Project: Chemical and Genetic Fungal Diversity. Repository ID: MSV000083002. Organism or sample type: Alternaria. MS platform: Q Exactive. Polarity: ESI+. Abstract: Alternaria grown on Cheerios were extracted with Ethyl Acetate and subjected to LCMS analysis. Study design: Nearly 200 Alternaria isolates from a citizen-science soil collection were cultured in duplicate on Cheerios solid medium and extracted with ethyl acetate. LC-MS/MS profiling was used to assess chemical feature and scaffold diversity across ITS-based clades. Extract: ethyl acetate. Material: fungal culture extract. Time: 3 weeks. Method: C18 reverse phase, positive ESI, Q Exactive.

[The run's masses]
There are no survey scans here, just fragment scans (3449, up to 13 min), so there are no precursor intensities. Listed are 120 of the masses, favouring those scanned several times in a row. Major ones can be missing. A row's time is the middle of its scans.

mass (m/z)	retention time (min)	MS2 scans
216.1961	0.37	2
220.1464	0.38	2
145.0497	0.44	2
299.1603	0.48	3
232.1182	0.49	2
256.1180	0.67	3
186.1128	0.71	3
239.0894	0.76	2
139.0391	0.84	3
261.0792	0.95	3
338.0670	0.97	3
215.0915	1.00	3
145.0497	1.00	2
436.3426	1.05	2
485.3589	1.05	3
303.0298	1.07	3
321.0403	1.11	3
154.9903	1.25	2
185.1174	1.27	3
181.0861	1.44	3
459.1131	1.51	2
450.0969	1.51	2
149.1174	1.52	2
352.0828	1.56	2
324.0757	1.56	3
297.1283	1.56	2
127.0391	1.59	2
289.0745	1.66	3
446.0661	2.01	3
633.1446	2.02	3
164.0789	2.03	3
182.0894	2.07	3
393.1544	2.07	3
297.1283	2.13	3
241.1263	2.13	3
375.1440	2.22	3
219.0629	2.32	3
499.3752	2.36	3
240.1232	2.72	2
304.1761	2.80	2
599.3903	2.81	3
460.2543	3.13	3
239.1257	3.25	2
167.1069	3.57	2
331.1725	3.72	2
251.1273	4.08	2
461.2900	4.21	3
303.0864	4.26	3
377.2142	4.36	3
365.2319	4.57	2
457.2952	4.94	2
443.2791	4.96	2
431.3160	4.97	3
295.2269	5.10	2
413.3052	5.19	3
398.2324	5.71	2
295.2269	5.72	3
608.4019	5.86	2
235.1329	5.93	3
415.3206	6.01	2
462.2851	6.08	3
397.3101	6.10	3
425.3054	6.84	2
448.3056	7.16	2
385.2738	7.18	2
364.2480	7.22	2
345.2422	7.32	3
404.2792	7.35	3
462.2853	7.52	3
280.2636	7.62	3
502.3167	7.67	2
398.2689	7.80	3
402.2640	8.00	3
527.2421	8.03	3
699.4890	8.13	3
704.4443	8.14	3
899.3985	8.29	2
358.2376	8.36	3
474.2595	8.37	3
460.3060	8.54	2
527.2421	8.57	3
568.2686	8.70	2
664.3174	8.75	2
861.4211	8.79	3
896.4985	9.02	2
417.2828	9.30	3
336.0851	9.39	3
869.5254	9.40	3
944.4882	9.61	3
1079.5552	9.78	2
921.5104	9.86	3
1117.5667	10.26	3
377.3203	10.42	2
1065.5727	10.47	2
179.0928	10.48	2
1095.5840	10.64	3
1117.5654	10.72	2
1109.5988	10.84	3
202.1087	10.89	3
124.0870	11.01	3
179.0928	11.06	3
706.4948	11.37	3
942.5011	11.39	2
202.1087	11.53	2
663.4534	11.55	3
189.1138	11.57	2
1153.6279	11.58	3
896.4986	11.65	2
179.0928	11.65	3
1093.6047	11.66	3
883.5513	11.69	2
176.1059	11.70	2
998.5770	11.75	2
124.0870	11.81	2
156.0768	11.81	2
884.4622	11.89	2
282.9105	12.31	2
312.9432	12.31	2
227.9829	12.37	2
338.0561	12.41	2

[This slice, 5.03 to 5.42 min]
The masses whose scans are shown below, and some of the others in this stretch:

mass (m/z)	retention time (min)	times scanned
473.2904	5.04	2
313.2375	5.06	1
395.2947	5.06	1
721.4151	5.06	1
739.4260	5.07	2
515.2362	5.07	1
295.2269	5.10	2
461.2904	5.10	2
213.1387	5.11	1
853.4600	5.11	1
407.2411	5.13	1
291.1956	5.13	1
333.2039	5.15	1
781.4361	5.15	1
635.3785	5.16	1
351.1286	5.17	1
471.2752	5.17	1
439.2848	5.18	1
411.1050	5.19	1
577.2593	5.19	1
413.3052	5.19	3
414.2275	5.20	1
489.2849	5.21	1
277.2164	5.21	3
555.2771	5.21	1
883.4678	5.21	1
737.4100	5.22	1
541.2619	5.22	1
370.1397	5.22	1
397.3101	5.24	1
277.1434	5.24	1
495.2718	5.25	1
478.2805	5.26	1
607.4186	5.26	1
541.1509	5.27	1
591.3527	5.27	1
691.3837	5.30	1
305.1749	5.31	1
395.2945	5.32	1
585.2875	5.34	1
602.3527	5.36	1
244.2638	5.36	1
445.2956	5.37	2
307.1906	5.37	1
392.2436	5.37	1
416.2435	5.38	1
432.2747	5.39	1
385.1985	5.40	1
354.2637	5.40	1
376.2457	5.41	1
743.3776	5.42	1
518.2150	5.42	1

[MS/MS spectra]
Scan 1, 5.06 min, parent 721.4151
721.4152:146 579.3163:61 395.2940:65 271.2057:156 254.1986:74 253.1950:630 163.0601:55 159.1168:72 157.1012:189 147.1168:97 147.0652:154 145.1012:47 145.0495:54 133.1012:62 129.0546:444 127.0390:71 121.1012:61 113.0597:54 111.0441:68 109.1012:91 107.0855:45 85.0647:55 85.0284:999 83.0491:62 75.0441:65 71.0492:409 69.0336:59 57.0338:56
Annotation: Best ion formula, uncertain: C39H61O12+.
Peak formulas, by exact mass:
- 57.0338 C3H5O+
- 69.0336 C4H5O+
- 71.0492 C4H7O+
- 75.0441 C3H7O2+
- 83.0491 C5H7O+
- 85.0284 C4H5O2+
- 85.0647 C5H9O+
- 107.0855 C8H11+
- 109.1012 C8H13+
- 111.0441 C6H7O2+
- 113.0597 C6H9O2+
- 121.1012 C9H13+
- 127.0390 C6H7O3+
- 129.0546 C6H9O3+
- 133.1012 C10H13+
- 145.0495 C6H9O4+
- 145.1012 C11H13+
- 147.0652 C6H11O4+
- 147.1168 C11H15+
- 157.1012 C12H13+
- 159.1168 C12H15+
- 163.0601 C6H11O5+
- 253.1950 C19H25+
- 271.2057 C19H27O+
- 395.2940 C27H39O2+
- 579.3163 C31H47O10+
- 721.4152 precursor

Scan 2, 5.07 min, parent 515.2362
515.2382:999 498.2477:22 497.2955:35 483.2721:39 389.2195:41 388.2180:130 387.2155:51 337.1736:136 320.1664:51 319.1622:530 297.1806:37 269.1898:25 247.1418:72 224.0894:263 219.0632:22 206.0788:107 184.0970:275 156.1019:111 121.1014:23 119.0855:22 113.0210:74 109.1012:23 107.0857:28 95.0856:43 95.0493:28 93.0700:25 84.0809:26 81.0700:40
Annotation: By mass alone: 156.1019 C8H14NO2+, 107.0857 C8H11+, 95.0856 C7H11+, 95.0493 C6H7O+, 81.0700 C6H9+. Formula: undetermined. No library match.

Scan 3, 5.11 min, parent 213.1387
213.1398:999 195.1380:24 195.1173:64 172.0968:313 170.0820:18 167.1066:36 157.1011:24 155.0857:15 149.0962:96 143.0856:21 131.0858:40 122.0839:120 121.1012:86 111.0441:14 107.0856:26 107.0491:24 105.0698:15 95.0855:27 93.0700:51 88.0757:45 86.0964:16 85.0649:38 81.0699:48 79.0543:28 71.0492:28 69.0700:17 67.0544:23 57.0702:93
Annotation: Likely formula C14H16N2 ([M+H]+, ion C14H17N2+).

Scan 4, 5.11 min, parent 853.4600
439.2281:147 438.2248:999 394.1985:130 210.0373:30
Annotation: Best ion formula, uncertain: C48H66N2NaO10+. This ion alone may not settle the call.
Peak formulas, by exact mass:
- 394.1985 C22H29NNaO4+
- 438.2248 C24H33NNaO5+

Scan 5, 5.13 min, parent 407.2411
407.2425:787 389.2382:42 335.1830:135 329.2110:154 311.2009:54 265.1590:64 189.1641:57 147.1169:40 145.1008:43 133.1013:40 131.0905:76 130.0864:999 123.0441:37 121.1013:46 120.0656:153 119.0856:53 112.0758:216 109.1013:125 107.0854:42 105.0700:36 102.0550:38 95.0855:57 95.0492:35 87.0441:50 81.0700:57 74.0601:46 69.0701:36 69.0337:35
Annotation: Best ion formula, uncertain: C23H35O6+. A better scan would help confirm this.

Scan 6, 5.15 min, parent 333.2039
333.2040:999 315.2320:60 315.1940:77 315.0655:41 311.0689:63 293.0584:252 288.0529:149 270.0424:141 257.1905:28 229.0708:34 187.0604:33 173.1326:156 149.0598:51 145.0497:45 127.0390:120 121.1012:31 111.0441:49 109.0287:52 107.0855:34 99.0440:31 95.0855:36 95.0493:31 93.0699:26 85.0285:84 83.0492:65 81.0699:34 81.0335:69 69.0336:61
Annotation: Precursor loses H2O to 315.1940. By mass alone: 145.0497 C6H9O4+, 127.0390 C6H7O3+, 121.1012 C9H13+, 111.0441 C6H7O2+, 109.0287 C6H5O2+, 107.0855 C8H11+, 99.0440 C5H7O2+, 95.0855 C7H11+, 95.0493 C6H7O+, 93.0699 C7H9+, 85.0285 C4H5O2+, 83.0492 C5H7O+, 81.0699 C6H9+, 81.0335 C5H5O+, 69.0336 C4H5O+. Formula: undetermined. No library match.

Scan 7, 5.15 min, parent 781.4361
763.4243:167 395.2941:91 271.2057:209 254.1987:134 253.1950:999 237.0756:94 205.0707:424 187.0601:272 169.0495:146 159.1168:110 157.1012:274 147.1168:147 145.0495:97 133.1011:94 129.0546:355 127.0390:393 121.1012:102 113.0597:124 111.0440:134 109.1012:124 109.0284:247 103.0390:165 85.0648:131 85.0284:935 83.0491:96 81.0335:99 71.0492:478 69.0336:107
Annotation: Likely formula C41H64O14 ([M+H]+, ion C41H65O14+). Class: Steroids and steroid derivatives.
Peak formulas, by exact mass:
- 69.0336 C4H5O+
- 71.0492 C4H7O+
- 81.0335 C5H5O+
- 83.0491 C5H7O+
- 85.0284 C4H5O2+
- 85.0648 C5H9O+
- 103.0390 C4H7O3+
- 109.0284 C6H5O2+
- 109.1012 C8H13+
- 111.0440 C6H7O2+
- 113.0597 C6H9O2+
- 121.1012 C9H13+
- 127.0390 C6H7O3+
- 129.0546 C6H9O3+
- 133.1011 C10H13+
- 145.0495 C6H9O4+
- 147.1168 C11H15+
- 157.1012 C12H13+
- 159.1168 C12H15+
- 169.0495 C8H9O4+
- 187.0601 C8H11O5+
- 205.0707 C8H13O6+
- 237.0756 C12H13O5+
- 253.1950 C19H25+
- 271.2057 C19H27O+
- 395.2941 C27H39O2+
- 763.4243 C41H63O13+

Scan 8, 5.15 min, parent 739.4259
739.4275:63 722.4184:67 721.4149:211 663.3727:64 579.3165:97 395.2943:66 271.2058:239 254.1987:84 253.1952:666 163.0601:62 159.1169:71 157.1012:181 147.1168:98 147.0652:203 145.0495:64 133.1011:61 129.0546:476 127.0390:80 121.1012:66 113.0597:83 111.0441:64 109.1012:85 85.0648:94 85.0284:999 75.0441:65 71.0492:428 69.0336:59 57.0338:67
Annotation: [M+H]+ of C39H62O13; a weak lead is CC1OC(OC2C(OC3CCC4(C)C(=CCC5C4CCC4(C)C5CC5OC6(CCC(CO)CO6)C(C)C54)C3)OC(CO)C(O)C2O)C(O)C(O)C1O or something close to it. Class: Steroids and steroid derivatives.
Peak formulas, by exact mass:
- 57.0338 C3H5O+
- 69.0336 C4H5O+
- 71.0492 C4H7O+
- 75.0441 C3H7O2+
- 85.0284 C4H5O2+
- 85.0648 C5H9O+
- 109.1012 C8H13+
- 111.0441 C6H7O2+
- 113.0597 C6H9O2+
- 121.1012 C9H13+
- 127.0390 C6H7O3+
- 129.0546 C6H9O3+
- 133.1011 C10H13+
- 145.0495 C6H9O4+
- 147.0652 C6H11O4+
- 147.1168 C11H15+
- 157.1012 C12H13+
- 159.1169 C12H15+
- 163.0601 C6H11O5+
- 253.1952 C19H25+
- 271.2058 C19H27O+
- 395.2943 C27H39O2+
- 579.3165 C31H47O10+
- 663.3727 C36H55O11+
- 721.4149 C39H61O12+
- 739.4275 precursor

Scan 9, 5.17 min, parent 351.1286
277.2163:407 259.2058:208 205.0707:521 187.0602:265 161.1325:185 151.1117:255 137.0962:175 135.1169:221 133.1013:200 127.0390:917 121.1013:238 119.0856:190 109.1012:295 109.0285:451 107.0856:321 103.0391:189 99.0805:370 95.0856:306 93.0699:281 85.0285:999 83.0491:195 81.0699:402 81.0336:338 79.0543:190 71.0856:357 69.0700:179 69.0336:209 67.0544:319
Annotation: Best ion formula, uncertain: C14H23O10+.
Peak formulas, by exact mass:
- 67.0544 C5H7+
- 69.0336 C4H5O+
- 69.0700 C5H9+
- 71.0856 C5H11+
- 79.0543 C6H7+
- 81.0336 C5H5O+
- 81.0699 C6H9+
- 83.0491 C5H7O+
- 85.0285 C4H5O2+
- 93.0699 C7H9+
- 95.0856 C7H11+
- 99.0805 C6H11O+
- 103.0391 C4H7O3+
- 107.0856 C8H11+
- 109.0285 C6H5O2+
- 109.1012 C8H13+
- 119.0856 C9H11+
- 121.1013 C9H13+
- 127.0390 C6H7O3+
- 133.1013 C10H13+
- 135.1169 C10H15+
- 137.0962 C9H13O+
- 151.1117 C10H15O+
- 161.1325 C12H17+
- 187.0602 C8H11O5+
- 205.0707 C8H13O6+

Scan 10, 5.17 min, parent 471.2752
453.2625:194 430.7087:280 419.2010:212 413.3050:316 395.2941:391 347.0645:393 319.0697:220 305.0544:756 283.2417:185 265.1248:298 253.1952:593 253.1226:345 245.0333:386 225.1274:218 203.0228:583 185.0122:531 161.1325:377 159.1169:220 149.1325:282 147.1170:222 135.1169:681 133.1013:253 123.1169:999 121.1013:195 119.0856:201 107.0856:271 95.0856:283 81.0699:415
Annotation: By mass alone: 161.1325 C12H17+, 159.1169 C12H15+, 149.1325 C11H17+, 147.1170 C11H15+, 135.1169 C10H15+, 133.1013 C10H13+, 123.1169 C9H15+, 121.1013 C9H13+, 119.0856 C9H11+, 107.0856 C8H11+, 95.0856 C7H11+, 81.0699 C6H9+. Formula: undetermined. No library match.

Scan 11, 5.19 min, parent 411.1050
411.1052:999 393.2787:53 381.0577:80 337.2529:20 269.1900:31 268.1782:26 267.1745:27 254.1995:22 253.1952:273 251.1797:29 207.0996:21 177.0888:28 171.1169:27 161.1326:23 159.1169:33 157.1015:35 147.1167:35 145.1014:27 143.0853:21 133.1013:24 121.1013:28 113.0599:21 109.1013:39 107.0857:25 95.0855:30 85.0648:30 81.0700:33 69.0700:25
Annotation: Likely formula C20H20O8 ([M+Na]+, ion C20H20NaO8+).

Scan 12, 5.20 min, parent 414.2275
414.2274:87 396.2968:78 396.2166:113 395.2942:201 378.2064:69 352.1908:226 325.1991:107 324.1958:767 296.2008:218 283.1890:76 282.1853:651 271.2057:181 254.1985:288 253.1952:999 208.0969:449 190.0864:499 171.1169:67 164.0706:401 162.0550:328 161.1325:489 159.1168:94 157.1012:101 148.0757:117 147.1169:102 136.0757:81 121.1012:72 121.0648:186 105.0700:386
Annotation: Composition C24H32NO5+; not identified further.
Peak formulas, by exact mass:
- 105.0700 C8H9+
- 121.0648 C8H9O+
- 121.1012 C9H13+
- 136.0757 C8H10NO+
- 147.1169 C11H15+
- 148.0757 C9H10NO+
- 157.1012 C12H13+
- 159.1168 C12H15+
- 161.1325 C12H17+
- 162.0550 C9H8NO2+
- 164.0706 C9H10NO2+
- 171.1169 C13H15+
- 190.0864 C11H12NO2+
- 208.0969 C11H14NO3+
- 253.1952 C19H25+
- 271.2057 C19H27O+
- 282.1853 C19H24NO+
- 296.2008 C20H26NO+
- 324.1958 C21H26NO2+
- 352.1908 C22H26NO3+
- 378.2064 C24H28NO3+
- 396.2166 C24H30NO4+
- 414.2274 precursor

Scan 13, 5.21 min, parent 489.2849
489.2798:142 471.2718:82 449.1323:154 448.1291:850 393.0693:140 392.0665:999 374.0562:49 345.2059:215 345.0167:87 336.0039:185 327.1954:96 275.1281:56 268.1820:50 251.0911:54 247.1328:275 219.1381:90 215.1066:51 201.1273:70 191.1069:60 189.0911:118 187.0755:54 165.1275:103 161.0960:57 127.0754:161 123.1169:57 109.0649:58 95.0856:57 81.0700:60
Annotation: Composition C28H41O7+; not identified further. A better scan would help confirm this. Some main peaks are unassigned, so the spectrum may be mixed.

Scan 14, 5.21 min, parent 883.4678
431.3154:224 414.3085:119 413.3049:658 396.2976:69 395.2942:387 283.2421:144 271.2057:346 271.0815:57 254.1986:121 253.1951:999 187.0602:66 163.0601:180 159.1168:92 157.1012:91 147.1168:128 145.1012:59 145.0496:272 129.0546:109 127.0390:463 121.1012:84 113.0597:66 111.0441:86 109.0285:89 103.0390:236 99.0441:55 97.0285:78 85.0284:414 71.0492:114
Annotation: Best ion formula, uncertain: C45H71O17+.
Peak formulas, by exact mass:
- 71.0492 C4H7O+
- 85.0284 C4H5O2+
- 97.0285 C5H5O2+
- 99.0441 C5H7O2+
- 103.0390 C4H7O3+
- 109.0285 C6H5O2+
- 111.0441 C6H7O2+
- 113.0597 C6H9O2+
- 121.1012 C9H13+
- 127.0390 C6H7O3+
- 129.0546 C6H9O3+
- 145.0496 C6H9O4+
- 145.1012 C11H13+
- 147.1168 C11H15+
- 157.1012 C12H13+
- 159.1168 C12H15+
- 163.0601 C6H11O5+
- 187.0602 C8H11O5+
- 253.1951 C19H25+
- 271.0815 C12H15O7+
- 271.2057 C19H27O+
- 283.2421 C21H31+
- 395.2942 C27H39O2+
- 413.3049 C27H41O3+
- 431.3154 C27H43O4+

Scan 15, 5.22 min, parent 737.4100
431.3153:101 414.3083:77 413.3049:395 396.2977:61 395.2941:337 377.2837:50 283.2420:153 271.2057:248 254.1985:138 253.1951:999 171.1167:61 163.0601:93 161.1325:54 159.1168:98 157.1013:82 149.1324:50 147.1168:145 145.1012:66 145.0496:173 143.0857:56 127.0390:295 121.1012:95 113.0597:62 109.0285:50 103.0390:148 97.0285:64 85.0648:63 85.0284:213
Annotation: Composition C39H61O13+; not identified further.
Peak formulas, by exact mass:
- 85.0284 C4H5O2+
- 85.0648 C5H9O+
- 97.0285 C5H5O2+
- 103.0390 C4H7O3+
- 109.0285 C6H5O2+
- 113.0597 C6H9O2+
- 121.1012 C9H13+
- 127.0390 C6H7O3+
- 143.0857 C11H11+
- 145.0496 C6H9O4+
- 145.1012 C11H13+
- 147.1168 C11H15+
- 149.1324 C11H17+
- 157.1013 C12H13+
- 159.1168 C12H15+
- 161.1325 C12H17+
- 163.0601 C6H11O5+
- 171.1167 C13H15+
- 253.1951 C19H25+
- 271.2057 C19H27O+
- 283.2420 C21H31+
- 377.2837 C27H37O+
- 395.2941 C27H39O2+
- 413.3049 C27H41O3+
- 431.3153 C27H43O4+

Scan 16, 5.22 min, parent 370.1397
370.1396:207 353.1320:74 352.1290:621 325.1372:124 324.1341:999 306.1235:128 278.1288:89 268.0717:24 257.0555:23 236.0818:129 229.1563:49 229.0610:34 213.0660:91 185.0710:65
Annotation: Likely formula C19H19N3O5 ([M+H]+, ion C19H20N3O5+).
Peak formulas, by exact mass:
- 185.0710 C11H9N2O+
- 213.0660 C12H9N2O2+
- 236.0818 C14H10N3O+
- 278.1288 C17H16N3O+
- 306.1235 C18H16N3O2+
- 324.1341 C18H18N3O3+
- 352.1290 C19H18N3O4+
- 370.1396 precursor

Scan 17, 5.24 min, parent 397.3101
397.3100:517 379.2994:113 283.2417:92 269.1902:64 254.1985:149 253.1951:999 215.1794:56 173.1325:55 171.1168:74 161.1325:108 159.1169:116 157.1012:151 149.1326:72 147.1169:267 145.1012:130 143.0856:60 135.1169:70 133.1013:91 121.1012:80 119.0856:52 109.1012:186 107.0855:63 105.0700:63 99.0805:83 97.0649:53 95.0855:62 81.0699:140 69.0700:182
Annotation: Composition C27H41O2+; not identified further.
Peak formulas, by exact mass:
- 69.0700 C5H9+
- 81.0699 C6H9+
- 95.0855 C7H11+
- 97.0649 C6H9O+
- 99.0805 C6H11O+
- 105.0700 C8H9+
- 107.0855 C8H11+
- 109.1012 C8H13+
- 119.0856 C9H11+
- 121.1012 C9H13+
- 133.1013 C10H13+
- 135.1169 C10H15+
- 143.0856 C11H11+
- 145.1012 C11H13+
- 147.1169 C11H15+
- 149.1326 C11H17+
- 157.1012 C12H13+
- 159.1169 C12H15+
- 161.1325 C12H17+
- 171.1168 C13H15+
- 173.1325 C13H17+
- 215.1794 C16H23+
- 253.1951 C19H25+
- 269.1902 C19H25O+
- 283.2417 C21H31+
- 379.2994 C27H39O+
- 397.3100 precursor

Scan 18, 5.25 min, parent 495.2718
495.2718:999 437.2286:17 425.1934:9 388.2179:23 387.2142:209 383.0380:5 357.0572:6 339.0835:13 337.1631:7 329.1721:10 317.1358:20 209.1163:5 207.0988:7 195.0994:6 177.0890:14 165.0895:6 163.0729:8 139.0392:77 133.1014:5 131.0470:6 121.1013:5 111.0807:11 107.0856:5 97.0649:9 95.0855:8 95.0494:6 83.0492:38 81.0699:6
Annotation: Likely formula C28H40O6 ([M+Na]+, ion C28H40NaO6+).
Peak formulas, by exact mass:
- 83.0492 C5H7O+
- 97.0649 C6H9O+
- 111.0807 C7H11O+
- 139.0392 C7H7O3+
- 177.0890 C9H14NaO2+
- 317.1358 C16H22NaO5+
- 329.1721 C18H26NaO4+
- 339.0835 C17H16NaO6+
- 387.2142 C21H32NaO5+
- 425.1934 C23H30NaO6+
- 437.2286 C25H34NaO5+
- 495.2718 precursor

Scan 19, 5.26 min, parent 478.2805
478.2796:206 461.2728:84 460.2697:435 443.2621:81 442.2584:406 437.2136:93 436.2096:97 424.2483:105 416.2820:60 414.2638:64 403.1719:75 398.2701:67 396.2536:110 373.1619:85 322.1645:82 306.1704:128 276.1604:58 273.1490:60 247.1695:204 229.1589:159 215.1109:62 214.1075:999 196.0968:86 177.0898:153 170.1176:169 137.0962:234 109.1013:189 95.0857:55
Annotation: Composition C26H40NO7+; not identified further.
Peak formulas, by exact mass:
- 95.0857 C7H11+
- 109.1013 C8H13+
- 137.0962 C9H13O+
- 170.1176 C9H16NO2+
- 196.0968 C10H14NO3+
- 214.1075 C10H16NO4+
- 229.1589 C16H21O+
- 247.1695 C16H23O2+
- 273.1490 C17H21O3+
- 276.1604 C16H22NO3+
- 306.1704 C17H24NO4+
- 322.1645 C17H24NO5+
- 396.2536 C25H34NO3+
- 398.2701 C25H36NO3+
- 414.2638 C25H36NO4+
- 424.2483 C26H34NO4+
- 442.2584 C26H36NO5+
- 460.2697 C26H38NO6+
- 478.2796 precursor

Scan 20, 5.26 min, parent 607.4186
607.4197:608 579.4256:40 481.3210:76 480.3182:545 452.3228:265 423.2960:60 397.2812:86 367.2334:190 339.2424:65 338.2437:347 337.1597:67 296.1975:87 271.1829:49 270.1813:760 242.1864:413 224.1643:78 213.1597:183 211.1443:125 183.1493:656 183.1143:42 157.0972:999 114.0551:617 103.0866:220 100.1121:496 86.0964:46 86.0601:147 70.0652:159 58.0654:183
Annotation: Likely formula C31H54N6O6 ([M+H]+, ion C31H55N6O6+).
Peak formulas, by exact mass:
- 58.0654 C3H8N+
- 70.0652 C4H8N+
- 86.0601 C4H8NO+
- 86.0964 C5H12N+
- 100.1121 C6H14N+
- 103.0866 C4H11N2O+
- 114.0551 C5H8NO2+
- 157.0972 C7H13N2O2+
- 183.1493 C10H19N2O+
- 211.1443 C11H19N2O2+
- 213.1597 C11H21N2O2+
- 224.1643 C13H22NO2+
- 242.1864 C12H24N3O2+
- 270.1813 C13H24N3O3+
- 296.1975 C15H26N3O3+
- 338.2437 C18H32N3O3+
- 339.2424 C22H31N2O+
- 367.2334 C18H31N4O4+
- 397.2812 C20H37N4O4+
- 423.2960 C22H39N4O4+
- 452.3228 C23H42N5O4+
- 480.3182 C24H42N5O5+
- 607.4197 precursor

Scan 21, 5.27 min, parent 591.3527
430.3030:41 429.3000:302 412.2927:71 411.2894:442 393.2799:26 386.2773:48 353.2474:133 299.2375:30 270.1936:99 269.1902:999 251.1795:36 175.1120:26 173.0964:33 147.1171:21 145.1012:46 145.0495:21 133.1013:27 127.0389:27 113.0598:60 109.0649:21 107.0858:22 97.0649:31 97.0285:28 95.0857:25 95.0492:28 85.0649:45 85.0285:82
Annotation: Likely formula C33H50O9 ([M+H]+, ion C33H51O9+).
Peak formulas, by exact mass:
- 85.0285 C4H5O2+
- 85.0649 C5H9O+
- 113.0598 C6H9O2+
- 145.1012 C11H13+
- 269.1902 C19H25O+
- 353.2474 C24H33O2+
- 411.2894 C27H39O3+
- 429.3000 C27H41O4+

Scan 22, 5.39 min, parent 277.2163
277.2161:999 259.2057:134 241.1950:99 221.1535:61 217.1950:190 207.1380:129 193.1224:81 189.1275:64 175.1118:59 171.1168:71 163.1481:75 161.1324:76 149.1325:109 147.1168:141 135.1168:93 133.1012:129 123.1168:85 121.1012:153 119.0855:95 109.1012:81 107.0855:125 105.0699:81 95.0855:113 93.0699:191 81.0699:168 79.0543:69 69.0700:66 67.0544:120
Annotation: Composition C18H29O2+; not identified further. Class: Fatty Acyls.
Peak formulas, by exact mass:
- 67.0544 C5H7+
- 69.0700 C5H9+
- 79.0543 C6H7+
- 81.0699 C6H9+
- 93.0699 C7H9+
- 95.0855 C7H11+
- 105.0699 C8H9+
- 107.0855 C8H11+
- 109.1012 C8H13+
- 119.0855 C9H11+
- 121.1012 C9H13+
- 123.1168 C9H15+
- 133.1012 C10H13+
- 135.1168 C10H15+
- 147.1168 C11H15+
- 149.1325 C11H17+
- 161.1324 C12H17+
- 163.1481 C12H19+
- 175.1118 C12H15O+
- 189.1275 C13H17O+
- 193.1224 C12H17O2+
- 207.1380 C13H19O2+
- 217.1950 C16H25+
- 221.1535 C14H21O2+
- 241.1950 C18H25+
- 259.2057 C18H27O+
- 277.2161 precursor

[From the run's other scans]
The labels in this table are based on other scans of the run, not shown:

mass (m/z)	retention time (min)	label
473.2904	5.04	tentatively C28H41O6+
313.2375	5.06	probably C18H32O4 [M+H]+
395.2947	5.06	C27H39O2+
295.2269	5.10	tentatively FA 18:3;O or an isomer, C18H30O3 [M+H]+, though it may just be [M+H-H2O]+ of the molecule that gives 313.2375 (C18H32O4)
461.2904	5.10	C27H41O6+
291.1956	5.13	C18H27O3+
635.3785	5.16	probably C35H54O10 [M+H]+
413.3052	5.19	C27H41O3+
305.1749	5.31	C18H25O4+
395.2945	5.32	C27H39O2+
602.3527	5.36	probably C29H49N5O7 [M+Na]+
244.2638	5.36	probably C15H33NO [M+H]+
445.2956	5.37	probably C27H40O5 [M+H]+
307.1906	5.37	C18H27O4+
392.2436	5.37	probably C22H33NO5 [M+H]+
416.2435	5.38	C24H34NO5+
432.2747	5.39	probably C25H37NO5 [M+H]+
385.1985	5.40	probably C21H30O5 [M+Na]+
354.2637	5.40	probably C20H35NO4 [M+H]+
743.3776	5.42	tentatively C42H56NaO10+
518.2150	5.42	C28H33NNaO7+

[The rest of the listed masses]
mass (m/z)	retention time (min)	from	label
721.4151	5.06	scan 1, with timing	probably [M+H-H2O]+ of the molecule that gives 739.4260 (C39H62O13)
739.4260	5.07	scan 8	tentatively CC1OC(OC2C(OC3CCC4(C)C(=CCC5C4CCC4(C)C5CC5OC6(CCC(CO)CO6)C(C)C54)C3)OC(CO)C(O)C2O)C(O)C(O)C1O or an isomer, C39H62O13 [M+H]+
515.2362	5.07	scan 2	no label
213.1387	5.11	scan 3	probably C14H16N2 [M+H]+
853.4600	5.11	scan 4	tentatively C48H66N2NaO10+
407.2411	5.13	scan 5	tentatively C23H35O6+
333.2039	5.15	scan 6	no label
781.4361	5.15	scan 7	probably C41H64O14 [M+H]+
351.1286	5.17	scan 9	tentatively C14H23O10+
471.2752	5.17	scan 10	no label
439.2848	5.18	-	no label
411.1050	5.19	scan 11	probably C20H20O8 [M+Na]+
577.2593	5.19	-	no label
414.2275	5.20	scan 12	C24H32NO5+
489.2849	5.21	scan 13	probably C28H41O7+ (the spectrum may be mixed)
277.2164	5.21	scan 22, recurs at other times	C18H29O2+ (perhaps background, or a peak's tail)
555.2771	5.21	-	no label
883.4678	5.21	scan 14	tentatively C45H71O17+
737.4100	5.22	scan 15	C39H61O13+
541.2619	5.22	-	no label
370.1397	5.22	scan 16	probably C19H19N3O5 [M+H]+
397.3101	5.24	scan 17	C27H41O2+
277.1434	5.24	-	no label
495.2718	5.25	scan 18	probably C28H40O6 [M+Na]+
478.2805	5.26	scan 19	C26H40NO7+
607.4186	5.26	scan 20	probably C31H54N6O6 [M+H]+
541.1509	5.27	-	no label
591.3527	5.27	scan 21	probably C33H50O9 [M+H]+
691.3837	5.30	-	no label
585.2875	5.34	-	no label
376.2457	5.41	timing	probably [M+Na]+ of the molecule that gives 354.2637 (C20H35NO4)

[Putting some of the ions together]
- At 5.07 min, 2 masses probably come from one molecule, tentatively CC1OC(OC2C(OC3CCC4(C)C(=CCC5C4CCC4(C)C5CC5OC6(CCC(CO)CO6)C(C)C54)C3)OC(CO)C(O)C2O)C(O)C(O)C1O or an isomer (C39H62O13): 739.4260 [M+H]+ and 721.4151 [M+H-H2O]+.
- At 5.40 min, 2 masses probably come from one molecule, C20H35NO4: 354.2637 [M+H]+ and 376.2457 [M+Na]+.